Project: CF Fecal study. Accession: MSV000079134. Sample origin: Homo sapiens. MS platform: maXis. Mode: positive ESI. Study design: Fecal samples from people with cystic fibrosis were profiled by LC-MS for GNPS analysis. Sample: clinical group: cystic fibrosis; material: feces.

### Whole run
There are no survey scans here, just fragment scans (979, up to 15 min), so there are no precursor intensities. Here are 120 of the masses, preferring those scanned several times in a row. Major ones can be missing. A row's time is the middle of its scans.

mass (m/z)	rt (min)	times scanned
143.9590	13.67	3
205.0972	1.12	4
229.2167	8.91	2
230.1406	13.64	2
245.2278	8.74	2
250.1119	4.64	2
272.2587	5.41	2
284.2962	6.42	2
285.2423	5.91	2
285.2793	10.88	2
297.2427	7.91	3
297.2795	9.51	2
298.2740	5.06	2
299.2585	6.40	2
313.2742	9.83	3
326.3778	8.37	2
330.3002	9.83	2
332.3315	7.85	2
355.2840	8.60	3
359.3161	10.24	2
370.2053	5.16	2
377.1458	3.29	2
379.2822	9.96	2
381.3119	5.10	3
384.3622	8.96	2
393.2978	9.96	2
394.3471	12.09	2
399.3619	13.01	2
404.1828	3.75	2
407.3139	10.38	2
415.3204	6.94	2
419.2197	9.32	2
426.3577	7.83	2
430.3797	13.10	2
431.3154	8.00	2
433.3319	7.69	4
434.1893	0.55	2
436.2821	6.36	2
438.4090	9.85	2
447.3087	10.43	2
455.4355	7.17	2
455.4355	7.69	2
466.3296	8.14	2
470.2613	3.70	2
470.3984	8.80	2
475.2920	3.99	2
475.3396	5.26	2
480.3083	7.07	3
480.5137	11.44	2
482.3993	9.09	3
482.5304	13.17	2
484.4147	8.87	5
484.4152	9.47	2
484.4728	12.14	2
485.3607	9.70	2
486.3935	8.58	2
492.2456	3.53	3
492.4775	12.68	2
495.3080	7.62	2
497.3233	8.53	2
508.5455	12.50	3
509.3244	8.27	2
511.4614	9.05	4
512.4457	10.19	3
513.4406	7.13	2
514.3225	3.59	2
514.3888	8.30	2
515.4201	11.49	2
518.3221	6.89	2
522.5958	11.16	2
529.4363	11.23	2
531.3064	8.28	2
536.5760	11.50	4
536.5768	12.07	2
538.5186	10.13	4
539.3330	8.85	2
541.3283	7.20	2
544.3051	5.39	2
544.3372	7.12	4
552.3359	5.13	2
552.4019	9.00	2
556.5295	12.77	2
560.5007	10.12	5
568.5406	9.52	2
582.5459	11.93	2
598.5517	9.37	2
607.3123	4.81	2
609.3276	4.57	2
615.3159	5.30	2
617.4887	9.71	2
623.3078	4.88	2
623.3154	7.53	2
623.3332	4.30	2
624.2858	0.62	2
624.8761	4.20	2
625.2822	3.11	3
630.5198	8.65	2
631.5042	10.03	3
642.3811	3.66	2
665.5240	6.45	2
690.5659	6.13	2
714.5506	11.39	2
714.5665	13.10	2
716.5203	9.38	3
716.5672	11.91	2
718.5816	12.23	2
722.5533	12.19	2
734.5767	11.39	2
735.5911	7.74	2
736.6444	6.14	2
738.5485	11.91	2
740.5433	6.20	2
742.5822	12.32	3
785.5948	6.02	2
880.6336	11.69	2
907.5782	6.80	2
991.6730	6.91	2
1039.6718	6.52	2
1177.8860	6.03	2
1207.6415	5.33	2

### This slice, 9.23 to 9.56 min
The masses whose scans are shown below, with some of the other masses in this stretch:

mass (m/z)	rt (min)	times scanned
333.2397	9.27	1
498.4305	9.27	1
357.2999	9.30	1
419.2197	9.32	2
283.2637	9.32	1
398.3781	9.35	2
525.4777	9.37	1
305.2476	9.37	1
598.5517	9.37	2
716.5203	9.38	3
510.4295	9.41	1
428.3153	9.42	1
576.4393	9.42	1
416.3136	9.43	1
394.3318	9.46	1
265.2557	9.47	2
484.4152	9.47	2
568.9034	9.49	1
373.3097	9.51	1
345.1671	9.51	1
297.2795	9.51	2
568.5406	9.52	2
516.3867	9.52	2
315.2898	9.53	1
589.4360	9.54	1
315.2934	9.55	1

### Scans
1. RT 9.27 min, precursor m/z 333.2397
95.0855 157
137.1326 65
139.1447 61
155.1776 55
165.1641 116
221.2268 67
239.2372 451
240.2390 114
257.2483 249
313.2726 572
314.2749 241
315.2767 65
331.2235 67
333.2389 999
Best ion formula, uncertain: C19H34NaO3+. This ion alone may not settle the call.

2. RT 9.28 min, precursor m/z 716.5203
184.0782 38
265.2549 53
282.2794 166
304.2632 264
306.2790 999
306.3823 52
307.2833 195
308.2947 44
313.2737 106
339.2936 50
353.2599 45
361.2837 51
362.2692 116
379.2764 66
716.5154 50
Tentatively LNAPE 16:0/N-18:2, CCCCCC=CCC=CCCCCCCCC(=O)NCCOP(=O)(O)OCC(O)COC(=O)CCCCCCCCCCCCCCC or a related isomer (C39H74NO8P, [M+H]+). Likely class: Glycerophospholipids. This scan alone may not settle the call.
Assigned peaks:
282.2794: C18H36NO+
304.2632: C20H34NO+
306.2790: C20H36NO+
308.2947: C20H38NO+
313.2737: C19H37O3+
362.2692: C22H36NO3+
716.5154: C39H75NO8P+ precursor

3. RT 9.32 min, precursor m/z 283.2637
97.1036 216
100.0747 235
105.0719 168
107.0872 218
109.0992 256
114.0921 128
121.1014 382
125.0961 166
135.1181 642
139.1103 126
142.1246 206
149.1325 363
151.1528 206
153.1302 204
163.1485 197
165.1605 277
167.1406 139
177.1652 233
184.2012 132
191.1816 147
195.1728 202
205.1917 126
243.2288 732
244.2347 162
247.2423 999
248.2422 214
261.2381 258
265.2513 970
Best ion formula, uncertain: C18H35O2+. This scan alone may not settle the call.

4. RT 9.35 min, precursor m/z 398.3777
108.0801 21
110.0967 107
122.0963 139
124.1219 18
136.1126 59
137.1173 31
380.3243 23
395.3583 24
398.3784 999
Best ion formula, uncertain: C28H48N+.
Candidates for C28H47N [M+H]+, with the chance of each:
CN=C1C=C2CCC3C(CCC4(C)C(C(C)CCCC(C)C)CCC34)C2(C)CC1, p=0.11
Cc1cn(CCCCCCCCCCCCCCCC2CC3C=CC2C3)cc1C, p=0.06
something else, p=0.83
Assigned peaks:
108.0801: C7H10N+
110.0967: C7H12N+
122.0963: C8H12N+
136.1126: C9H14N+
398.3784: C28H48N+ precursor

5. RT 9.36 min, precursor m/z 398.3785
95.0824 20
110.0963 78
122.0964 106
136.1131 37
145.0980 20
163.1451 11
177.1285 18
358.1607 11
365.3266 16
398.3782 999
[M+H]+ of C28H47N; best candidate, uncertain: CN=C1C=C2CCC3C(CCC4(C)C(C(C)CCCC(C)C)CCC34)C2(C)CC1. Likely class: Steroids and steroid derivatives.
Candidates for C28H47N [M+H]+, with the chance of each:
CN=C1C=C2CCC3C(CCC4(C)C(C(C)CCCC(C)C)CCC34)C2(C)CC1, p=0.63
CC(C)CCCC(C)C1CCC2C3CCC4(C#N)CCCCC4(C)C3CCC12C, p=0.04
C=C1CCC2(C)C(=CCC3C2CCC2(C)C(C(C)CCCC(C)C)CCC32)N1C, p=0.03
something else, p=0.30
Assigned peaks:
110.0963: C7H12N+
122.0964: C8H12N+
136.1131: C9H14N+
398.3782: C28H48N+ precursor

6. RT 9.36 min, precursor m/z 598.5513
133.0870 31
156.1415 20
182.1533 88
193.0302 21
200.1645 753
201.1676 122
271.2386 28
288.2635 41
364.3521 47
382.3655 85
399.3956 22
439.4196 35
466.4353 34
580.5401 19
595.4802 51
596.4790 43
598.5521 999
Best ion formula, uncertain: C35H72N3O4+.
Assigned peaks:
182.1533: C11H20NO+
200.1645: C11H22NO2+
288.2635: C15H34N3O2+
382.3655: C24H48NO2+
466.4353: C28H56N3O2+
598.5521: C35H72N3O4+ precursor

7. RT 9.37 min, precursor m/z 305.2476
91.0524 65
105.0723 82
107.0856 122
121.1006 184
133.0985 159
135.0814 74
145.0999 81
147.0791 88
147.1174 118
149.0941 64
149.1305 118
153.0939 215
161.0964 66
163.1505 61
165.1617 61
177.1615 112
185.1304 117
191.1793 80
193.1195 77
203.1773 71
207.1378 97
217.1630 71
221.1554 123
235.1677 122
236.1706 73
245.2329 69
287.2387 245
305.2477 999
Composition C20H33O2+; not identified further.

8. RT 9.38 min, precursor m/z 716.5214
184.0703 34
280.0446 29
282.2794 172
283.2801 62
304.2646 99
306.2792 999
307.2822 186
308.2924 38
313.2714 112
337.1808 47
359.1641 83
Tentatively LNAPE 16:0/N-18:2, CCCCCC=CCC=CCCCCCCCC(=O)NCCOP(=O)(O)OCC(O)COC(=O)CCCCCCCCCCCCCCC or a related isomer (C39H74NO8P, [M+H]+). Likely class: Glycerophospholipids.
Assigned peaks:
282.2794: C18H36NO+
304.2646: C20H34NO+
306.2792: C20H36NO+
337.1808: C22H25O3+

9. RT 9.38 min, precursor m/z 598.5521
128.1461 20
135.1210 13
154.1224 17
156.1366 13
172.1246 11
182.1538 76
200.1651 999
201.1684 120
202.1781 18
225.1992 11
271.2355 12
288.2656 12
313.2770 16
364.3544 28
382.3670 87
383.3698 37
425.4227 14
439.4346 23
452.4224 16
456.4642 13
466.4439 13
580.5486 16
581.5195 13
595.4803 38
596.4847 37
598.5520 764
Formula candidates: C40H72NO2+, score 0.24. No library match.

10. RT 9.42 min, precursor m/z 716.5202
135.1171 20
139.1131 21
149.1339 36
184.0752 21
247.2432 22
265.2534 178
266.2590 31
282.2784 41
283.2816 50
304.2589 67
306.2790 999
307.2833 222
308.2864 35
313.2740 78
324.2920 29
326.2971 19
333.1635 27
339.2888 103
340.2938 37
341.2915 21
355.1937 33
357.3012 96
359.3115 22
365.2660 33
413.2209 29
Tentatively LNAPE 16:0/N-18:2, CCCCCC=CCC=CCCCCCCCC(=O)NCCOP(=O)(O)OCC(O)COC(=O)CCCCCCCCCCCCCCC or a related isomer (C39H74NO8P, [M+H]+). Likely class: Glycerophospholipids.
Assigned peaks:
265.2534: C18H33O+
282.2784: C18H36NO+
306.2790: C20H36NO+
313.2740: C19H37O3+
339.2888: C21H39O3+
357.3012: C21H41O4+

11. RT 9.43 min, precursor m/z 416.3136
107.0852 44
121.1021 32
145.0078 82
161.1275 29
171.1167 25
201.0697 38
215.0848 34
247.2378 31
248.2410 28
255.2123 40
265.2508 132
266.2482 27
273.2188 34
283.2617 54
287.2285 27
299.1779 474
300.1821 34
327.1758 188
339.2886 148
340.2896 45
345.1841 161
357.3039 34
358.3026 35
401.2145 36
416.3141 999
Best ion formula, uncertain: C26H42NO3+. This scan alone may not settle the call.

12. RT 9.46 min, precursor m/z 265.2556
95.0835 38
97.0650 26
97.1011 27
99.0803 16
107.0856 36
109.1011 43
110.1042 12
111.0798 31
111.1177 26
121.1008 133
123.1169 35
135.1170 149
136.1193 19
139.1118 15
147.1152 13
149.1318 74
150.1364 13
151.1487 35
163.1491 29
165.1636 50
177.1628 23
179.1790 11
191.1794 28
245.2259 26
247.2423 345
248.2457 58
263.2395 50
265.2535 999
No formula scored well. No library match.

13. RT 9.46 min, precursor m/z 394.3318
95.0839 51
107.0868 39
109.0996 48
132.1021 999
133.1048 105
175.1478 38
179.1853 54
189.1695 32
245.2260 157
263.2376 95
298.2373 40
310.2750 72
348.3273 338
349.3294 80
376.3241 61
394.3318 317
Probably FA 18:2 amide of leucine, C24H43NO3, as [M+H]+.
Assigned peaks:
132.1021: C6H14NO2+
245.2260: C18H29+
263.2376: C18H31O+
310.2750: C19H36NO2+
348.3273: C23H42NO+
394.3318: C24H44NO3+ precursor

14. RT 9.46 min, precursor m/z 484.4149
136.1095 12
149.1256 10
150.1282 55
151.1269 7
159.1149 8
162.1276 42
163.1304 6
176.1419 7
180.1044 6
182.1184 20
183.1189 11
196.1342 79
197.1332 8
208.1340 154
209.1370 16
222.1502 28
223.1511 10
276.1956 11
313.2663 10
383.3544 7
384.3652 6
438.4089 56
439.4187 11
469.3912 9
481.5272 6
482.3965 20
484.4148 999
Best ion formula, uncertain: C32H54NO2+.
Assigned peaks:
150.1282: C10H16N+
162.1276: C11H16N+
182.1184: C10H16NO2+
196.1342: C11H18NO2+
197.1332: C15H17+
208.1340: C12H18NO2+
222.1502: C13H20NO2+
276.1956: C17H26NO2+
438.4089: C31H52N+
484.4148: C32H54NO2+ precursor

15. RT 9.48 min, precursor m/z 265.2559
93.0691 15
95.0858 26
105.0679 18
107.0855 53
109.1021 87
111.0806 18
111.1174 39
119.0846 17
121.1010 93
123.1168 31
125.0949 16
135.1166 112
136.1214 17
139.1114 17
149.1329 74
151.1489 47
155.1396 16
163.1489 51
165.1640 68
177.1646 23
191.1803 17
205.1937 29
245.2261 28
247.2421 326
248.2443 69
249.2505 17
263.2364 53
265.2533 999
No formula scored well. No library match.

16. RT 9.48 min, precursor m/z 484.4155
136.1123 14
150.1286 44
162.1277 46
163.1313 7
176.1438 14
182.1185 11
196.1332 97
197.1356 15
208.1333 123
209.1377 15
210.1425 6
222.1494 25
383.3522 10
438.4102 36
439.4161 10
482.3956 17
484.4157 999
Best ion formula, uncertain: C32H54NO2+.
Assigned peaks:
136.1123: C9H14N+
150.1286: C10H16N+
162.1277: C11H16N+
176.1438: C12H18N+
182.1185: C10H16NO2+
196.1332: C11H18NO2+
208.1333: C12H18NO2+
222.1494: C13H20NO2+
438.4102: C31H52N+
484.4157: C32H54NO2+ precursor

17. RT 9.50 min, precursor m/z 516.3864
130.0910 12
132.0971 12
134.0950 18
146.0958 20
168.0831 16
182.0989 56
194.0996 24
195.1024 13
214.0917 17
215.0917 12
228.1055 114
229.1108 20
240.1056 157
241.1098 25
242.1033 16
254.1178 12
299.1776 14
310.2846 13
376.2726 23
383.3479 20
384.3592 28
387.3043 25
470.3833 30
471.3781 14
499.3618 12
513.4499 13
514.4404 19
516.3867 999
By mass alone: 146.0958 C10H12N+. No formula scored well. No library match.

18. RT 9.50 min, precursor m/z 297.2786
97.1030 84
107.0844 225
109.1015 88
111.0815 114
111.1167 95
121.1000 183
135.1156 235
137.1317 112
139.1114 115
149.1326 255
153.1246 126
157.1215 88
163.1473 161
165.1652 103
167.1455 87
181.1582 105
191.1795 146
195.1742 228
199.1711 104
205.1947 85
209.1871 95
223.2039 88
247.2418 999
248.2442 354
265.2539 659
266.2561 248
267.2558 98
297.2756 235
Composition C19H37O2+; not identified further. Likely class: Fatty Acyls.
Assigned peaks:
107.0844: C8H11+
109.1015: C8H13+
111.0815: C7H11O+
111.1167: C8H15+
121.1000: C9H13+
137.1317: C10H17+
139.1114: C9H15O+
149.1326: C11H17+
157.1215: C9H17O2+
163.1473: C12H19+
181.1582: C12H21O+
195.1742: C13H23O+
247.2418: C18H31+
265.2539: C18H33O+
297.2756: C19H37O2+ precursor

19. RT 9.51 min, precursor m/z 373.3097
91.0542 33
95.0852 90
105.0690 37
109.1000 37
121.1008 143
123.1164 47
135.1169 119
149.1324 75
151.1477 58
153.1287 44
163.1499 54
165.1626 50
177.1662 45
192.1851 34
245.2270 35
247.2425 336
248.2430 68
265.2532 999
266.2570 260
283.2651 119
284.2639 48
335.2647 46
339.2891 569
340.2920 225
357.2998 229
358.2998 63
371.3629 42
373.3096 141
Best ion formula, uncertain: C25H41O2+.
Assigned peaks:
95.0852: C7H11+
121.1008: C9H13+
123.1164: C9H15+
135.1169: C10H15+
149.1324: C11H17+
151.1477: C11H19+
165.1626: C12H21+
247.2425: C18H31+
265.2532: C18H33O+
283.2651: C18H35O2+
373.3096: C25H41O2+ precursor

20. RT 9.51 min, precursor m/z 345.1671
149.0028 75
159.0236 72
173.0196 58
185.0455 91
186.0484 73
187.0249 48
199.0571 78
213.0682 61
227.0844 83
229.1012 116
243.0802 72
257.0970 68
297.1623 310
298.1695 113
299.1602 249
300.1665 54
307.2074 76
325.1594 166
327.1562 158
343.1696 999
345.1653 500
Mass differences fit H2O to 327.1562, HF to 325.1594, CH2O2 to 299.1602, CH4S to 297.1623. No formula scored well. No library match.

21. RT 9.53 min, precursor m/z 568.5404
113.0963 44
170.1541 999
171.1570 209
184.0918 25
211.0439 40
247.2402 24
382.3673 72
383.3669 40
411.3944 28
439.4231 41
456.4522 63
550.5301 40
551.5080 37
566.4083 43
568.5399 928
Formula candidates: C34H70N3O3+, score 0.10. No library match.

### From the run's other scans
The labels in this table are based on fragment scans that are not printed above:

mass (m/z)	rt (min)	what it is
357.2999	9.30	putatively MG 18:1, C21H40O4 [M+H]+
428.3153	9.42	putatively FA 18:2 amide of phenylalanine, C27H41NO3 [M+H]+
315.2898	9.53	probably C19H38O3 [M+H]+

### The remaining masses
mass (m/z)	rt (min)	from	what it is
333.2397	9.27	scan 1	tentatively C19H34NaO3+
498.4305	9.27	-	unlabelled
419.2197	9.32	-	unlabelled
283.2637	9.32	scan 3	tentatively C18H35O2+
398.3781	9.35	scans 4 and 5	tentatively CN=C1C=C2CCC3C(CCC4(C)C(C(C)CCCC(C)C)CCC34)C2(C)CC1, C28H47N [M+H]+
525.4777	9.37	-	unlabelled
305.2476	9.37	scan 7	probably C20H33O2+
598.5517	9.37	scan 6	tentatively C35H72N3O4+
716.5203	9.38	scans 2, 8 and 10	tentatively LNAPE 16:0/N-18:2 or an isomer, C39H74NO8P [M+H]+
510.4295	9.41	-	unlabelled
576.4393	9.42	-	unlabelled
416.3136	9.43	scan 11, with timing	tentatively C26H42NO3+, though it may just be [M+Na]+ of the molecule that gives 394.3318 (likely FA 18:2 amide of leucine)
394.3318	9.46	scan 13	likely FA 18:2 amide of leucine, C24H43NO3 [M+H]+
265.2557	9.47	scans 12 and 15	unlabelled
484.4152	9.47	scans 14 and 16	tentatively C32H54NO2+
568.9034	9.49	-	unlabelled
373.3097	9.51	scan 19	tentatively C25H41O2+
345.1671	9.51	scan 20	unlabelled
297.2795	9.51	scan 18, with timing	probably [M+H-H2O]+ of the molecule that gives 315.2898 (C19H38O3)
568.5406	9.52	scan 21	unlabelled
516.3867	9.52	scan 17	unlabelled
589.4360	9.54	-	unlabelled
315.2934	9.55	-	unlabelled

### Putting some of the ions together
- At 9.53 min, 2 masses probably come from one molecule, C19H38O3: 315.2898 [M+H]+ and 297.2795 [M+H-H2O]+.